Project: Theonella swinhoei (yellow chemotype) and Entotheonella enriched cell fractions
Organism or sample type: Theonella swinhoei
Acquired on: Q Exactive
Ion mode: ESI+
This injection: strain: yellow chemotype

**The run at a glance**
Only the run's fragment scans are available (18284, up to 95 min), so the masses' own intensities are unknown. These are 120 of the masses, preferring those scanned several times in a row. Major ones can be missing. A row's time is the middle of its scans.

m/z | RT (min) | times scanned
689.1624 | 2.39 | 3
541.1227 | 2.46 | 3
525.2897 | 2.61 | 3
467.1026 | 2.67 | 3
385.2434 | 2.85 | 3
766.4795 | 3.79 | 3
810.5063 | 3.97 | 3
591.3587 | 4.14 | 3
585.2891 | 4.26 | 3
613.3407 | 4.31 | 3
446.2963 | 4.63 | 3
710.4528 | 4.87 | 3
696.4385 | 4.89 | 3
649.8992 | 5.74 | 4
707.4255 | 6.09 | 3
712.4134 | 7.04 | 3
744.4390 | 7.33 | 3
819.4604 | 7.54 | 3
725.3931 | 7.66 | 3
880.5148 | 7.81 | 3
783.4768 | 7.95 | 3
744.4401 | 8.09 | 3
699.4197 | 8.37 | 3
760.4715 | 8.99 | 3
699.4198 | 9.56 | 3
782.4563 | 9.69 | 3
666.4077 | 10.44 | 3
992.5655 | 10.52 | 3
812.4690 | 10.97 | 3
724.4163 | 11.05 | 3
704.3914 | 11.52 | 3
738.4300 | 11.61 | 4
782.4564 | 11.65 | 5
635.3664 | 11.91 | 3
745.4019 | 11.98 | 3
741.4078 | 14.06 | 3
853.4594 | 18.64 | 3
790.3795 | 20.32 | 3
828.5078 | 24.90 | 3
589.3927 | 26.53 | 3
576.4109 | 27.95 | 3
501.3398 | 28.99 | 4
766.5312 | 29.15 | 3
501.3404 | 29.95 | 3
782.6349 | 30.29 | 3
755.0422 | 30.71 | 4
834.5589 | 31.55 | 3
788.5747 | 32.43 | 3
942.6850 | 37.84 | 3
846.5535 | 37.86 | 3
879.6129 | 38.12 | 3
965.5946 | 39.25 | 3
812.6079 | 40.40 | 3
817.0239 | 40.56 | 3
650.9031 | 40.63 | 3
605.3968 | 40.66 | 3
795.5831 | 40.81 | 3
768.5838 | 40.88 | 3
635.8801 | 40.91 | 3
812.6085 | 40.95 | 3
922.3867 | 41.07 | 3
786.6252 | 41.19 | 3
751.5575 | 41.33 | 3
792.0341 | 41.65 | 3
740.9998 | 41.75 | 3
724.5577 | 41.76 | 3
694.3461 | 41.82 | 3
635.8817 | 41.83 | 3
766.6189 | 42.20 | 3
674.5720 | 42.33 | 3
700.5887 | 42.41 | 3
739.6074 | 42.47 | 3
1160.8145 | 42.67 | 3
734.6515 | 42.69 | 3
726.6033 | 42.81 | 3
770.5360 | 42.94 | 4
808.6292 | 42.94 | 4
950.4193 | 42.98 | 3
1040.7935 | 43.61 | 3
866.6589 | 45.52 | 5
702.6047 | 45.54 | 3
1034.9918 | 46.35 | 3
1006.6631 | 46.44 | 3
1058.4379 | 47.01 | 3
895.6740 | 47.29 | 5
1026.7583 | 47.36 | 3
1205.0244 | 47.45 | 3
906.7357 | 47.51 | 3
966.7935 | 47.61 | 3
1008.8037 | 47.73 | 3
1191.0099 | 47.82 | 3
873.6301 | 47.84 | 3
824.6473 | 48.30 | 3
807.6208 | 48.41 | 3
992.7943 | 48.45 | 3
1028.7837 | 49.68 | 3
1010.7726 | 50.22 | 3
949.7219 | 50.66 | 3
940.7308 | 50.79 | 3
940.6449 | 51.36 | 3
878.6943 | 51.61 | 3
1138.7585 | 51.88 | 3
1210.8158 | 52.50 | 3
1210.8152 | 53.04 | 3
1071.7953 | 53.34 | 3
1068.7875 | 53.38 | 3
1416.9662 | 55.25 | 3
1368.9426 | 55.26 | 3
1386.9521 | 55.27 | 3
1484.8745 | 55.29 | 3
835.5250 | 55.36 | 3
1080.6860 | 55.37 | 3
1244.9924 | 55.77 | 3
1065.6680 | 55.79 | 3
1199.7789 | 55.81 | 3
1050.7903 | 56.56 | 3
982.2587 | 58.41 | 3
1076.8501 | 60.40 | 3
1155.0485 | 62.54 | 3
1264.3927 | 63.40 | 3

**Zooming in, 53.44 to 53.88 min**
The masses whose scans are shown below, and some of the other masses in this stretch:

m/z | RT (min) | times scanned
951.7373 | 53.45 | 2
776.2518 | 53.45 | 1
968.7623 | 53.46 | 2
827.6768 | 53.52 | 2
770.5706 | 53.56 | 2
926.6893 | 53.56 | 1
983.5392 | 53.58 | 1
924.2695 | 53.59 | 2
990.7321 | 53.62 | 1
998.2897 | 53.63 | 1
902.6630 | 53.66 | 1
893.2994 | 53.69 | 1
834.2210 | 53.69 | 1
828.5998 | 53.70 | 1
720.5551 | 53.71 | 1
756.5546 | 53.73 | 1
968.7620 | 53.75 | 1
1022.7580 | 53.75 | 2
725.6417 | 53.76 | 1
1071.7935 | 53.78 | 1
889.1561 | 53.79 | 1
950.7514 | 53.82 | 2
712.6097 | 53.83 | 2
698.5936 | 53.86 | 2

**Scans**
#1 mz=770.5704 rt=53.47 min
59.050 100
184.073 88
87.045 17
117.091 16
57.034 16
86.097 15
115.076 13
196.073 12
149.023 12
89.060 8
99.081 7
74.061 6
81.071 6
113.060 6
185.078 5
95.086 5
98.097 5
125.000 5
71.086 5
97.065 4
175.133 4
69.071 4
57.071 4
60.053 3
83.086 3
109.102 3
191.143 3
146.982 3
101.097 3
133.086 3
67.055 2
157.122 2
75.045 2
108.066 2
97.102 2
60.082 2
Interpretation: Composition C43H81NO8P+; not identified further. (p = 0.99). Likely class: Glycerophospholipids.
Fragment ions:
- 57.034 = C3H5O+
- 59.050 = C3H7O+
- 69.071 = C5H9+
- 71.086 = C5H11+
- 74.061 = C3H8NO+
- 81.071 = C6H9+
- 86.097 = C5H12N+
- 87.045 = C4H7O2+
- 95.086 = C7H11+
- 97.065 = C6H9O+
- 98.097 = C6H12N+
- 99.081 = C6H11O+
- 113.060 = C6H9O2+
- 115.076 = C6H11O2+
- 117.091 = C6H13O2+
- 125.000 = C2H6O4P+
- 175.133 = C9H19O3+
- 184.073 = C5H15NO4P+
- 196.073 = C6H15NO4P+

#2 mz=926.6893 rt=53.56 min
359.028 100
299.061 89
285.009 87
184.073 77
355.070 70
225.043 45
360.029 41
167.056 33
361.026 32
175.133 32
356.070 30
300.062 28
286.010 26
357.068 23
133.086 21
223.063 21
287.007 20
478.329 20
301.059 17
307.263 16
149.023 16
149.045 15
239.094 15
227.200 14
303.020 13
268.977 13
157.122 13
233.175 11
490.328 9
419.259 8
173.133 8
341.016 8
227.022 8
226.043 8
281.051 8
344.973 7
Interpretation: Reads as siloxane background ion. (p = 0.95)

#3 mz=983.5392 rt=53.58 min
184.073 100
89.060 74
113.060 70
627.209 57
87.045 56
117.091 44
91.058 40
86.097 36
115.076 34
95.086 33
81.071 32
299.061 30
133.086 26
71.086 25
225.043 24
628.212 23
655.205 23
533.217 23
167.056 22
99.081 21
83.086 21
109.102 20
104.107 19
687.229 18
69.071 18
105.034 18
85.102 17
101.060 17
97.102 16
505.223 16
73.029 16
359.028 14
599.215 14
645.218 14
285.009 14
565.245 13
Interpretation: Low-mass fragments fit 104.107 C5H14NO+, 97.102 C7H13+, 89.060 C4H9O2+, 87.045 C4H7O2+, 86.097 C5H12N+, 85.102 C6H13+, 83.086 C6H11+, 81.071 C6H9+, 73.029 C3H5O2+, 71.086 C5H11+, 69.071 C5H9+. Possible markers: 104.107 (choline), 89.060 (polyethylene glycol unit).

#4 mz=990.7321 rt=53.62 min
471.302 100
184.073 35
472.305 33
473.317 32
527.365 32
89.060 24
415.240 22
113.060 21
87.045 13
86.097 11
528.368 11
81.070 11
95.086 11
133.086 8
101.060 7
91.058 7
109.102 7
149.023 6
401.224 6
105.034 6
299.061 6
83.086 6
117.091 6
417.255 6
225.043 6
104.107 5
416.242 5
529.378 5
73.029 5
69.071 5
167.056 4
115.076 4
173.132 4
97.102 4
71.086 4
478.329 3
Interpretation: Low-mass fragments fit 104.107 C5H14NO+, 89.060 C4H9O2+, 87.045 C4H7O2+, 86.097 C5H12N+, 83.086 C6H11+, 81.070 C6H9+, 73.029 C3H5O2+. Possible markers: 89.060 (polyethylene glycol unit).

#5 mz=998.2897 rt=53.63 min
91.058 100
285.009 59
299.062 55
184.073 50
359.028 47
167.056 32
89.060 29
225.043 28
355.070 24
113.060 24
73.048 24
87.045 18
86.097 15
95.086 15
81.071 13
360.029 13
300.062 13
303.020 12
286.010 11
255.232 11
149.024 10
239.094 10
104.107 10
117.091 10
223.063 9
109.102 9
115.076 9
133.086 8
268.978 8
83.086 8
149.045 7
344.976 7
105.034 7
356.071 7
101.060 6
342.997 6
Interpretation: Low-mass fragments fit 104.107 C5H14NO+, 89.060 C4H9O2+, 87.045 C4H7O2+, 86.097 C5H12N+, 83.086 C6H11+, 81.071 C6H9+. Possible markers: 89.060 (polyethylene glycol unit).

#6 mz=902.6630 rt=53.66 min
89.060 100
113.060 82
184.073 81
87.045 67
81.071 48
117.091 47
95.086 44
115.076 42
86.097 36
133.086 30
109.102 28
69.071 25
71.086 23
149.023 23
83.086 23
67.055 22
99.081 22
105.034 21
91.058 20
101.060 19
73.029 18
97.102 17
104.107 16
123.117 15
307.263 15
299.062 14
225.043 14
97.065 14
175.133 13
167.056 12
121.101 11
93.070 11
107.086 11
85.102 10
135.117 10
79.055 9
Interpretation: Precursor ion composition C53H93NO8P+; no structure assigned.
Fragment ions:
- 67.055 = C5H7+
- 69.071 = C5H9+
- 71.086 = C5H11+
- 73.029 = C3H5O2+
- 79.055 = C6H7+
- 81.071 = C6H9+
- 83.086 = C6H11+
- 85.102 = C6H13+
- 86.097 = C5H12N+
- 87.045 = C4H7O2+
- 93.070 = C7H9+
- 95.086 = C7H11+
- 97.065 = C6H9O+
- 97.102 = C7H13+
- 99.081 = C6H11O+
- 101.060 = C5H9O2+
- 104.107 = C5H14NO+
- 105.034 = C7H5O+
- 107.086 = C8H11+
- 109.102 = C8H13+
- 113.060 = C6H9O2+
- 115.076 = C6H11O2+
- 117.091 = C6H13O2+
- 121.101 = C9H13+
- 123.117 = C9H15+
- 135.117 = C10H15+
- 175.133 = C9H19O3+
- 184.073 = C5H15NO4P+
- 307.263 = C20H35O2+

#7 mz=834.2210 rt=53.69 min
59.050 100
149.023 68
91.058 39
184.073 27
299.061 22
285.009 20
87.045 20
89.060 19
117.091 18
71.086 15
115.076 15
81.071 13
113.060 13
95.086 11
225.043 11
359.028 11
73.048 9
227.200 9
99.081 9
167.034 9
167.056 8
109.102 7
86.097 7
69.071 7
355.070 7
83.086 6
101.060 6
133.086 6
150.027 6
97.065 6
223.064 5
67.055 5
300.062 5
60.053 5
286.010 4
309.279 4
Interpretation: Reads as siloxane background ion. (p = 0.95)

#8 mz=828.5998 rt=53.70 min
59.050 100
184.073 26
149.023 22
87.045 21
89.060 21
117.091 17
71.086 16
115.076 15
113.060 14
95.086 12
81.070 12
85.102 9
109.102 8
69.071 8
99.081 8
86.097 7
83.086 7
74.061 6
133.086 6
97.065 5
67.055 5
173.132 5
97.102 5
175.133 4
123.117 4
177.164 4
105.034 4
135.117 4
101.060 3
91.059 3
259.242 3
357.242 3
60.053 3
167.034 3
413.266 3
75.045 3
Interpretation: Low-mass fragments fit 97.102 C7H13+, 89.060 C4H9O2+, 87.045 C4H7O2+, 86.097 C5H12N+, 85.102 C6H13+, 83.086 C6H11+, 81.070 C6H9+, 74.061 C3H8NO+, 71.086 C5H11+, 69.071 C5H9+, 67.055 C5H7+, 59.050 C3H7O+. Possible markers: 89.060 (polyethylene glycol unit).

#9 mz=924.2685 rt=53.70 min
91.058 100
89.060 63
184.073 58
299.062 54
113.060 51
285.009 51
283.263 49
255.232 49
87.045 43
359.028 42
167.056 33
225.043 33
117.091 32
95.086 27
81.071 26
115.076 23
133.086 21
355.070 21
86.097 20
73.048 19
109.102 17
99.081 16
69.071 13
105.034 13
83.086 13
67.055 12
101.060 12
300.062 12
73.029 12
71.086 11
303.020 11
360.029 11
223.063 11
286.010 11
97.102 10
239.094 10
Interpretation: Low-mass fragments fit 97.102 C7H13+, 89.060 C4H9O2+, 87.045 C4H7O2+, 86.097 C5H12N+, 83.086 C6H11+, 81.071 C6H9+, 73.029 C3H5O2+, 71.086 C5H11+, 69.071 C5H9+, 67.055 C5H7+. Possible markers: 89.060 (polyethylene glycol unit).

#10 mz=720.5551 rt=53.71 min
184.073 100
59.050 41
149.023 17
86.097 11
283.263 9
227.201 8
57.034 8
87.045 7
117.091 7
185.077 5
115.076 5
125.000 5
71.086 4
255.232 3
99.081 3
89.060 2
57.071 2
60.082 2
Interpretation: Lipid: PC 31:0 (C39H78NO8P, [M+H]+).
Fragment ions:
- 57.034 = C3H5O+
- 59.050 = C3H7O+
- 86.097 = C5H12N+
- 87.045 = C4H7O2+
- 115.076 = C6H11O2+
- 117.091 = C6H13O2+
- 125.000 = C2H6O4P+
- 184.073 = C5H15NO4P+
- 227.201 = C14H27O2+
- 283.263 = C18H35O2+

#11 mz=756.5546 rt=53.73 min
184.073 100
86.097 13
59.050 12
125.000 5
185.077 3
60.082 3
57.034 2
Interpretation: phosphatidylcholine; PC 34:3; C42H78NO8P; [M+H]+. Only the total of carbons and double bonds is known.
Fragment ions:
- 59.050 = C3H7O+
- 86.097 = C5H12N+
- 125.000 = C2H6O4P+
- 184.073 = C5H15NO4P+

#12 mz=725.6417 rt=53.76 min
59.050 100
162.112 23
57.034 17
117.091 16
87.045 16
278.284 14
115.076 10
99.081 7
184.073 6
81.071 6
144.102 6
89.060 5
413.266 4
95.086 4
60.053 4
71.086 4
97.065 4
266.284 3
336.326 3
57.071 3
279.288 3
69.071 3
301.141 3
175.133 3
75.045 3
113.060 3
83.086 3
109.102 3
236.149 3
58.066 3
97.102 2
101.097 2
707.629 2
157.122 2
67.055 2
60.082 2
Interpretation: Candidate ion formulas, none certain: C43H85N2O6+ 0.28. Low-mass fragments fit 89.060 C4H9O2+, 87.045 C4H7O2+, 81.071 C6H9+, 59.050 C3H7O+, 57.034 C3H5O+.

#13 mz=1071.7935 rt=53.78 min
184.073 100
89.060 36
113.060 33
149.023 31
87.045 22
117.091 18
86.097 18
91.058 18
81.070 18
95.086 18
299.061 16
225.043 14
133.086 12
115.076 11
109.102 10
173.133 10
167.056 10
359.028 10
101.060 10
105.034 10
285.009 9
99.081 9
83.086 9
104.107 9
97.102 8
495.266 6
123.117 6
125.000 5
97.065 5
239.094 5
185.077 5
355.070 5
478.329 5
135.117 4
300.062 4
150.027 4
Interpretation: Low-mass fragments fit 104.107 C5H14NO+, 97.102 C7H13+, 89.060 C4H9O2+, 87.045 C4H7O2+, 86.097 C5H12N+, 83.086 C6H11+, 81.070 C6H9+. Possible markers: 89.060 (polyethylene glycol unit).

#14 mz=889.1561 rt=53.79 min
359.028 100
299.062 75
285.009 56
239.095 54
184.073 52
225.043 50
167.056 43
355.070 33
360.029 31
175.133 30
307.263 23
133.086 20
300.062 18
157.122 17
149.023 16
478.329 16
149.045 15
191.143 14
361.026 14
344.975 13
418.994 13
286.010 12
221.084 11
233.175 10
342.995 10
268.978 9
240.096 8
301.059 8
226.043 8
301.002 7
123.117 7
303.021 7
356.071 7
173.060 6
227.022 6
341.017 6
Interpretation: Reads as siloxane background ion. (p = 0.95)

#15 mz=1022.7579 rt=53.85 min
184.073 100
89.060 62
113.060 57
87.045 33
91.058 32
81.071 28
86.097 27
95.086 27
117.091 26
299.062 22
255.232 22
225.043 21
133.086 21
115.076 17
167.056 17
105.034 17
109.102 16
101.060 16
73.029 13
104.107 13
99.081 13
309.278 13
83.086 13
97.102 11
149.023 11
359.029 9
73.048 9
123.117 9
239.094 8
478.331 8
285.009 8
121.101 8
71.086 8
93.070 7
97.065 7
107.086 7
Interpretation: Low-mass fragments fit 104.107 C5H14NO+, 97.102 C7H13+, 89.060 C4H9O2+, 87.045 C4H7O2+, 86.097 C5H12N+, 83.086 C6H11+, 81.071 C6H9+, 73.029 C3H5O2+, 71.086 C5H11+. Possible markers: 89.060 (polyethylene glycol unit).

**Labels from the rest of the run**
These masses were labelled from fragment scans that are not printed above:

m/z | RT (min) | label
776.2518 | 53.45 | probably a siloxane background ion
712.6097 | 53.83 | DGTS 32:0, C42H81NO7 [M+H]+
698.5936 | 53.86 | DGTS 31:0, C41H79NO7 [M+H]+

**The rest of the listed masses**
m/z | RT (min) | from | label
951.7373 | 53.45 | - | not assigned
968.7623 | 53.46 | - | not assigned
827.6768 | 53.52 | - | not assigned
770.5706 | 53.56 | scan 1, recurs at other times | C43H81NO8P+ (perhaps background, or a peak's tail)
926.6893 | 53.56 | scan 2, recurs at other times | probably a siloxane background ion (perhaps background, or a peak's tail)
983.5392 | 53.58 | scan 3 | not assigned
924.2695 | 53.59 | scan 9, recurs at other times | not assigned (perhaps background, or a peak's tail)
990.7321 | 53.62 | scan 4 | not assigned
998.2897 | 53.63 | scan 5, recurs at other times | not assigned (perhaps background, or a peak's tail)
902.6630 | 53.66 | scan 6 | C53H93NO8P+
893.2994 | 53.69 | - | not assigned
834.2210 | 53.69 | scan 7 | probably a siloxane background ion
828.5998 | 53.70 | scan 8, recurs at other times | not assigned (perhaps background, or a peak's tail)
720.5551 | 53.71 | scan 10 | PC 31:0, C39H78NO8P [M+H]+
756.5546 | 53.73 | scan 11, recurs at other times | PC 34:3, C42H78NO8P [M+H]+ (perhaps background, or a peak's tail)
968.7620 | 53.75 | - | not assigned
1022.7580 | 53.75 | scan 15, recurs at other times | not assigned (perhaps background, or a peak's tail)
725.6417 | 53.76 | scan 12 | not assigned
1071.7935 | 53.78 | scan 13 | not assigned
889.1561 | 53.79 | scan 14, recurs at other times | probably a siloxane background ion (perhaps background, or a peak's tail)
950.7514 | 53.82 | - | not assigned